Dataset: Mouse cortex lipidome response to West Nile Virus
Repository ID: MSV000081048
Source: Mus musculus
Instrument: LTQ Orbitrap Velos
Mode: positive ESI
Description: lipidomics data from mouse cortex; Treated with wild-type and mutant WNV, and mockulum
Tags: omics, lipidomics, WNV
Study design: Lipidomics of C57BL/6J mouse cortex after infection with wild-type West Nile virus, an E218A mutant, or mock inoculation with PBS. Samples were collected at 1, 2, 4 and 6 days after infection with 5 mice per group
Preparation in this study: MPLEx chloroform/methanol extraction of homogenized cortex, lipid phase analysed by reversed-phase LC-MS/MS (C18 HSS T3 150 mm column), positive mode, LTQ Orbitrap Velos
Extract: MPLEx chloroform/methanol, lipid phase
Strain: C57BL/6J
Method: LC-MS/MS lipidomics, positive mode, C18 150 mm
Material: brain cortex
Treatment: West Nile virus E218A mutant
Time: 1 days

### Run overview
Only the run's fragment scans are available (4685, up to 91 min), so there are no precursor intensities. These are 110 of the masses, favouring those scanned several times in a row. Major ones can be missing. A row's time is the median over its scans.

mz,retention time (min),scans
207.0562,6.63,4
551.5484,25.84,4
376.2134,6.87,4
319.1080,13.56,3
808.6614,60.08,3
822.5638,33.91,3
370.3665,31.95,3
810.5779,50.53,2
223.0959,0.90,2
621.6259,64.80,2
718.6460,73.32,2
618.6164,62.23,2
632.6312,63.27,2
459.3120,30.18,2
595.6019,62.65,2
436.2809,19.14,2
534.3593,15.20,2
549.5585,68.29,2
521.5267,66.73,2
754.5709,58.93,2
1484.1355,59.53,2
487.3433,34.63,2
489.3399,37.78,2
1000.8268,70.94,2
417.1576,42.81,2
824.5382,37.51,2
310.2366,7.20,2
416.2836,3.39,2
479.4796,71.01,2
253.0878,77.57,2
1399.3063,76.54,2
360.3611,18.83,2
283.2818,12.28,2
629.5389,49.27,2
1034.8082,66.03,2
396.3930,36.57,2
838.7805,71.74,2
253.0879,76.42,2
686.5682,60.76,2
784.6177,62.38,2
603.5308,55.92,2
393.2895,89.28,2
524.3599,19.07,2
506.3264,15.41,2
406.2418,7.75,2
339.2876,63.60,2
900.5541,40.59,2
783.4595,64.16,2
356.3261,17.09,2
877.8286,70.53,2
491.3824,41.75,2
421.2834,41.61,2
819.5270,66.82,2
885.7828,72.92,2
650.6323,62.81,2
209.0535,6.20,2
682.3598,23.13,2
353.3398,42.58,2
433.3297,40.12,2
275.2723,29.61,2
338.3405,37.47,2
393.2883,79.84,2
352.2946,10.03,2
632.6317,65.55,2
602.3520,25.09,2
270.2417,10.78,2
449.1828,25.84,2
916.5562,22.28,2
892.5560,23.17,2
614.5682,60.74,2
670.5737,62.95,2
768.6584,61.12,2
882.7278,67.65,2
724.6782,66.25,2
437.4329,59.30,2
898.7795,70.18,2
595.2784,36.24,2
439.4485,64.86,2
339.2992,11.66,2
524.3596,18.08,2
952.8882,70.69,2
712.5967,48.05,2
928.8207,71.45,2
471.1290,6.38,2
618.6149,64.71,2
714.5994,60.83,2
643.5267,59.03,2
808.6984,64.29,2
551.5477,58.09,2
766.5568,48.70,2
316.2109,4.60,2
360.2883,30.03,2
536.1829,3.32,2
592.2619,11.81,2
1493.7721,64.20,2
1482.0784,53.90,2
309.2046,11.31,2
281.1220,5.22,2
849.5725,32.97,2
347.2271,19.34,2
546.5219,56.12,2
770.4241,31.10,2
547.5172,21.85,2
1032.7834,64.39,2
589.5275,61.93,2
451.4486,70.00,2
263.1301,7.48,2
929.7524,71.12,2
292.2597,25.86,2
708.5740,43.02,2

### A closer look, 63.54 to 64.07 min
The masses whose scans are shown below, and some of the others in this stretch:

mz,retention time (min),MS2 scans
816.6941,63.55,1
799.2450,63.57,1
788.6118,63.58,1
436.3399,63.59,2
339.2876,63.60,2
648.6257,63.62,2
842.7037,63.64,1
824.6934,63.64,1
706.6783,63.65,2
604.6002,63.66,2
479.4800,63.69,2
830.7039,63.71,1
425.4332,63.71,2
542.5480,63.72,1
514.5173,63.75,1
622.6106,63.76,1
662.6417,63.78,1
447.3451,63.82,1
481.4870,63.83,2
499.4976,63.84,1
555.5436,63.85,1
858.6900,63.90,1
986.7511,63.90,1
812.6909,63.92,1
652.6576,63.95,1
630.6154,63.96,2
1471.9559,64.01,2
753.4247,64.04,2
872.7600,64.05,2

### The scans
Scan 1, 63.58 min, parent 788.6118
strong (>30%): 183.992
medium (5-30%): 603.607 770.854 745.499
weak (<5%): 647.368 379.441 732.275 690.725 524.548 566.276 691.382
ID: Best ion formula, uncertain: C44H87NO8P+. Likely class: Glycerophospholipids.
Assigned peaks:
  m/z 183.992 C7H5O4P+•
  m/z 603.607 C41H79O2+

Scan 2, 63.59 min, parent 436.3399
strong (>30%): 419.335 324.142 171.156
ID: Best ion formula, uncertain: C26H46NO4+.

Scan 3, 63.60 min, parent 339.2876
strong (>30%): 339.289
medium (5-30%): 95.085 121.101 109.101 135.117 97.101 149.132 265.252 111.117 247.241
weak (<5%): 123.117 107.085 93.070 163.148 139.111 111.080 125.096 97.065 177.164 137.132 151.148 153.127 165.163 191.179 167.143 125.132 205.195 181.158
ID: Ion C21H39O3+, likely [M+H-H2O]+ of C21H40O4; structure open.
Assigned peaks:
  m/z 93.070 C7H9+
  m/z 95.085 C7H11+
  m/z 97.065 C6H9O+
  m/z 97.101 C7H13+
  m/z 107.085 C8H11+
  m/z 109.101 C8H13+
  m/z 111.080 C7H11O+
  m/z 111.117 C8H15+
  m/z 121.101 C9H13+
  m/z 123.117 C9H15+
  m/z 125.096 C8H13O+
  m/z 125.132 C9H17+
  m/z 135.117 C10H15+
  m/z 137.132 C10H17+
  m/z 139.111 C9H15O+
  m/z 149.132 C11H17+
  m/z 151.148 C11H19+
  m/z 153.127 C10H17O+
  m/z 163.148 C12H19+
  m/z 165.163 C12H21+
  m/z 167.143 C11H19O+
  m/z 177.164 C13H21+
  m/z 181.158 C12H21O+
  m/z 191.179 C14H23+
  m/z 205.195 C15H25+
  m/z 247.241 C18H31+ (loss of C3H8O3)
  m/z 265.252 C18H33O+ (loss of C3H6O2)
  m/z 339.289 C21H39O3+ precursor

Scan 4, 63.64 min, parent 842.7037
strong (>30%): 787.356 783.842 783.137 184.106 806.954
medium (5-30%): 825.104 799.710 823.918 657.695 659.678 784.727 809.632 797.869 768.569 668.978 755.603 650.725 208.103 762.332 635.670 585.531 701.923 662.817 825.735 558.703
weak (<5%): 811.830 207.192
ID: Best ion formula, uncertain: C49H96NO9+. This ion alone may not settle the call.

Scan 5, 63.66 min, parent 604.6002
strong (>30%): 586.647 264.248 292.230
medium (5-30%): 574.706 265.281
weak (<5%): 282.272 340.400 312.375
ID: Best ion formula, uncertain: C40H78NO2+. Some main peaks are unassigned, so the spectrum may be mixed.

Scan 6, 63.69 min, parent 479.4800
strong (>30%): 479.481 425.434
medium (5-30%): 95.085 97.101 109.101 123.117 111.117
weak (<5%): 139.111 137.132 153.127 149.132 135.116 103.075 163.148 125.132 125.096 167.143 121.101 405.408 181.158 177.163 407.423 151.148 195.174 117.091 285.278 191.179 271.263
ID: Best ion formula, uncertain: C32H63O2+.
Assigned peaks:
  m/z 95.085 C7H11+
  m/z 97.101 C7H13+
  m/z 103.075 C5H11O2+
  m/z 109.101 C8H13+
  m/z 111.117 C8H15+
  m/z 121.101 C9H13+
  m/z 123.117 C9H15+
  m/z 125.096 C8H13O+
  m/z 125.132 C9H17+
  m/z 135.116 C10H15+
  m/z 137.132 C10H17+
  m/z 139.111 C9H15O+
  m/z 149.132 C11H17+
  m/z 153.127 C10H17O+
  m/z 163.148 C12H19+
  m/z 167.143 C11H19O+
  m/z 177.163 C13H21+
  m/z 181.158 C12H21O+
  m/z 405.408 C28H53O+ (loss of C4H10O)
  m/z 425.434 C28H57O2+ (loss of C4H6)
  m/z 479.481 C32H63O2+ precursor

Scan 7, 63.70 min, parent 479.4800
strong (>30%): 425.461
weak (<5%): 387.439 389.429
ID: Best ion formula, uncertain: C32H63O2+. A better scan would help confirm this. Some main peaks are unassigned, so the spectrum may be mixed.

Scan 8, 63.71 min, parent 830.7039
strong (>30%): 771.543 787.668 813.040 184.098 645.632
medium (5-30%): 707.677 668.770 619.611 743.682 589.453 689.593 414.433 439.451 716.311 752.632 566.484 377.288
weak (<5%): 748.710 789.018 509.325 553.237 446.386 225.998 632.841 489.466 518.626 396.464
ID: Best ion formula, uncertain: C48H96NO9+. A better scan would help confirm this.

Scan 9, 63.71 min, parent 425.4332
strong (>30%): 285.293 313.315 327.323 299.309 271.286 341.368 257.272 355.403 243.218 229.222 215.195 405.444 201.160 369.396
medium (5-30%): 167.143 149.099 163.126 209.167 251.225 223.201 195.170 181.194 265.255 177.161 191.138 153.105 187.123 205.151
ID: Best ion formula, uncertain: C28H57O2+. Some main peaks are unassigned, so the spectrum may be mixed.

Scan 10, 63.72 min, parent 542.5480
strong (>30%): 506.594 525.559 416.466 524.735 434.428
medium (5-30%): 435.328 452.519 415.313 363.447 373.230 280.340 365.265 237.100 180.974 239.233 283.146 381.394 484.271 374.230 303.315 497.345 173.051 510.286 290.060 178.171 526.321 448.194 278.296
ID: Best ion formula, uncertain: C34H72NO3+. A better scan would help confirm this.

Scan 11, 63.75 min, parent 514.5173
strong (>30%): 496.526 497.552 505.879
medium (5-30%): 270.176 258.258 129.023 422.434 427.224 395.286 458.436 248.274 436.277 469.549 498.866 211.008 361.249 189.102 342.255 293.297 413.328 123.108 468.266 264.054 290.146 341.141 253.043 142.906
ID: Best ion formula, uncertain: C32H68NO3+. A better scan would help confirm this. Some main peaks are unassigned, so the spectrum may be mixed.

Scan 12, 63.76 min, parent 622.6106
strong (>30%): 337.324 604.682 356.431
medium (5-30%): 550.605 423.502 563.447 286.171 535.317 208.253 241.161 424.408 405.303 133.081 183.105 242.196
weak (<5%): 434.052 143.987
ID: Best ion formula, uncertain: C40H80NO3+. A better scan would help confirm this. Some main peaks are unassigned, so the spectrum may be mixed.

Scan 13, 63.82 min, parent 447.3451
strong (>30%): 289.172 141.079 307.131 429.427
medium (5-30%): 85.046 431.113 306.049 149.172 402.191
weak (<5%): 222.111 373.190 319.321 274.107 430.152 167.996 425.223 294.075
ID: Best ion formula, uncertain: C28H47O4+. A better scan would help confirm this. Some main peaks are unassigned, so the spectrum may be mixed.

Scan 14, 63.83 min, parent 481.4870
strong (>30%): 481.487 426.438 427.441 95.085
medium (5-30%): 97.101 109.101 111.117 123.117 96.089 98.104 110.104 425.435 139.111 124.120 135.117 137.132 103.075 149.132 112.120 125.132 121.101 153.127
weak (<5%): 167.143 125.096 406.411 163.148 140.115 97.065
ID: Low-mass fragments fit 167.143 C11H19O+, 163.148 C12H19+, 153.127 C10H17O+, 149.132 C11H17+, 139.111 C9H15O+, 137.132 C10H17+, 135.117 C10H15+, 125.132 C9H17+, 125.096 C8H13O+, 123.117 C9H15+, 121.101 C9H13+, 111.117 C8H15+, 109.101 C8H13+, 103.075 C5H11O2+, 97.101 C7H13+, 97.065 C6H9O+, 95.085 C7H11+.

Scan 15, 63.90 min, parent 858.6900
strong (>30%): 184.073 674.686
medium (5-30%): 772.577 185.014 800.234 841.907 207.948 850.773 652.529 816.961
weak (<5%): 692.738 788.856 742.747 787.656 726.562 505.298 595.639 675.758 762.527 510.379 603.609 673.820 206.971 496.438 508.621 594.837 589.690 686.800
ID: [M+H]+ of PC 41:1, C49H96NO8P (rule-based lipid annotation). Only the total of carbons and double bonds is known.
Assigned peaks:
  m/z 184.073 C5H15NO4P+
  m/z 652.529 C35H75NO7P+
  m/z 787.656 C46H92O7P+ (loss of C3H5NO)

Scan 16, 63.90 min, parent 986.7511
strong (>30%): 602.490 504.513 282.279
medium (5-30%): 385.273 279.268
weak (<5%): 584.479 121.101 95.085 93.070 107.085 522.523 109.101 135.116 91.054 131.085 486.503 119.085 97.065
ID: Best ion formula, uncertain: C59H105NO8P+.
Assigned peaks:
  m/z 95.085 C7H11+
  m/z 121.101 C9H13+
  m/z 279.268 C19H35O+
  m/z 282.279 C18H36NO+
  m/z 385.273 C25H37O3+
  m/z 504.513 C34H66NO+
  m/z 584.479 C34H67NO4P+
Candidates for C59H104NO8P [M+H]+, with the chance of each:
  0.41 CCC=CCC=CCC=CCC=CCC=CCC=CCCC(=O)OC(COC=CCCCCCCCCCCCCCC)COP(=O)(O)OCCNC(=O)CCCCCCCCCCCCCCC
  0.59 something else

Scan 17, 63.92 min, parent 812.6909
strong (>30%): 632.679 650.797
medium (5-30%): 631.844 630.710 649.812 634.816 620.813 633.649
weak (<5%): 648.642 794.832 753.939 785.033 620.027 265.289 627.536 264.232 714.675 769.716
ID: Best ion formula, uncertain: C48H94NO8+. A better scan would help confirm this.

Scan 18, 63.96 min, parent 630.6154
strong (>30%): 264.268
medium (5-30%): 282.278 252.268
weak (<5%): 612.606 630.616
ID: Tentatively the lipid Cer 42:2;O2 (C42H81NO3, [M+H-H2O]+).
Assigned peaks:
  m/z 252.268 C17H34N+
  m/z 264.268 C18H34N+
  m/z 282.278 C18H36NO+
  m/z 630.616 C42H80NO2+ precursor

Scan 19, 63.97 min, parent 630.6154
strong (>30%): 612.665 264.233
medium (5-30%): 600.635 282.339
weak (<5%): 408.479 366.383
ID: Ion formula C42H80NO2+; adduct and structure open. A better scan would help confirm this. Some main peaks are unassigned, so the spectrum may be mixed.

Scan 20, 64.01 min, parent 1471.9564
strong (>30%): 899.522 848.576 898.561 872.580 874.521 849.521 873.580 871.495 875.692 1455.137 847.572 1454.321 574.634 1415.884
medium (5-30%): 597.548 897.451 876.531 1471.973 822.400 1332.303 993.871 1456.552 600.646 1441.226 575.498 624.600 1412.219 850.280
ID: Best ion formula, uncertain: C81H142NaO17P2+. A better scan would help confirm this. Some main peaks are unassigned, so the spectrum may be mixed.

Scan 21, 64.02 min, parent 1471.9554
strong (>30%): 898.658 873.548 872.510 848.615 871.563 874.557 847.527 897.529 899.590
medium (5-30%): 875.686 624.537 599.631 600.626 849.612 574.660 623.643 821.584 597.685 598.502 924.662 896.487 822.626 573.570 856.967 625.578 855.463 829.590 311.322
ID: Best ion formula, uncertain: C81H142NaO17P2+. A better scan would help confirm this. Some main peaks are unassigned, so the spectrum may be mixed.

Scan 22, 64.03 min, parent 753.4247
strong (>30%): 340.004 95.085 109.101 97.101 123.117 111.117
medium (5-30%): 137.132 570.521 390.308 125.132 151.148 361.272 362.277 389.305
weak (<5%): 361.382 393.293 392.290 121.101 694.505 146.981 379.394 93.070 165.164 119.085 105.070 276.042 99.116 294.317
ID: Low-mass fragments fit 151.148 C11H19+, 137.132 C10H17+, 125.132 C9H17+, 123.117 C9H15+, 111.117 C8H15+, 109.101 C8H13+, 97.101 C7H13+, 95.085 C7H11+.

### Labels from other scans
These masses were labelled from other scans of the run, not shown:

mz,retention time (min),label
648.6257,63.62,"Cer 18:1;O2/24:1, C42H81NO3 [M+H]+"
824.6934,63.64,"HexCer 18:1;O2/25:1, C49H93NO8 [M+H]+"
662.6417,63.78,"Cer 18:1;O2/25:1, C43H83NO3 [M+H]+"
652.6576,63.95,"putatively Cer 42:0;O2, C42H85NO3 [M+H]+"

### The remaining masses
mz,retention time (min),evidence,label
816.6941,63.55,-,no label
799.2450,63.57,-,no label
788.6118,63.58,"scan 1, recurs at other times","tentatively C44H87NO8P+ (perhaps background, or a peak's tail)"
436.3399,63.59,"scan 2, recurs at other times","tentatively C26H46NO4+ (perhaps background, or a peak's tail)"
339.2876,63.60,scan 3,probably C21H40O4 [M+H-H2O]+
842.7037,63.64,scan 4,tentatively C49H96NO9+
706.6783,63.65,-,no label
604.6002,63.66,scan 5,tentatively C40H78NO2+ (the spectrum may be mixed)
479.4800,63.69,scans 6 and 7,tentatively C32H63O2+
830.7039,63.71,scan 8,tentatively C48H96NO9+
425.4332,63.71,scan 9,tentatively C28H57O2+ (the spectrum may be mixed)
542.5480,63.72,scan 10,tentatively C34H72NO3+
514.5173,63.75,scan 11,tentatively C32H68NO3+ (the spectrum may be mixed)
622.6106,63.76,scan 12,tentatively C40H80NO3+ (the spectrum may be mixed)
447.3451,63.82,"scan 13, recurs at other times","tentatively C28H47O4+ (the spectrum may be mixed) (perhaps background, or a peak's tail)"
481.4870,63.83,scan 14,no label
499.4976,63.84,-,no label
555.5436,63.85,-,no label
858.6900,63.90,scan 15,"PC 41:1, C49H96NO8P [M+H]+"
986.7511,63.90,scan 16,tentatively C59H105NO8P+
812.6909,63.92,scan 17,tentatively C48H94NO8+
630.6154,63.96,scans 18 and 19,"tentatively Cer 42:2;O2, C42H81NO3 [M+H-H2O]+"
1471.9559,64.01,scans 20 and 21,tentatively C81H142NaO17P2+ (the spectrum may be mixed)
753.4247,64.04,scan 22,no label
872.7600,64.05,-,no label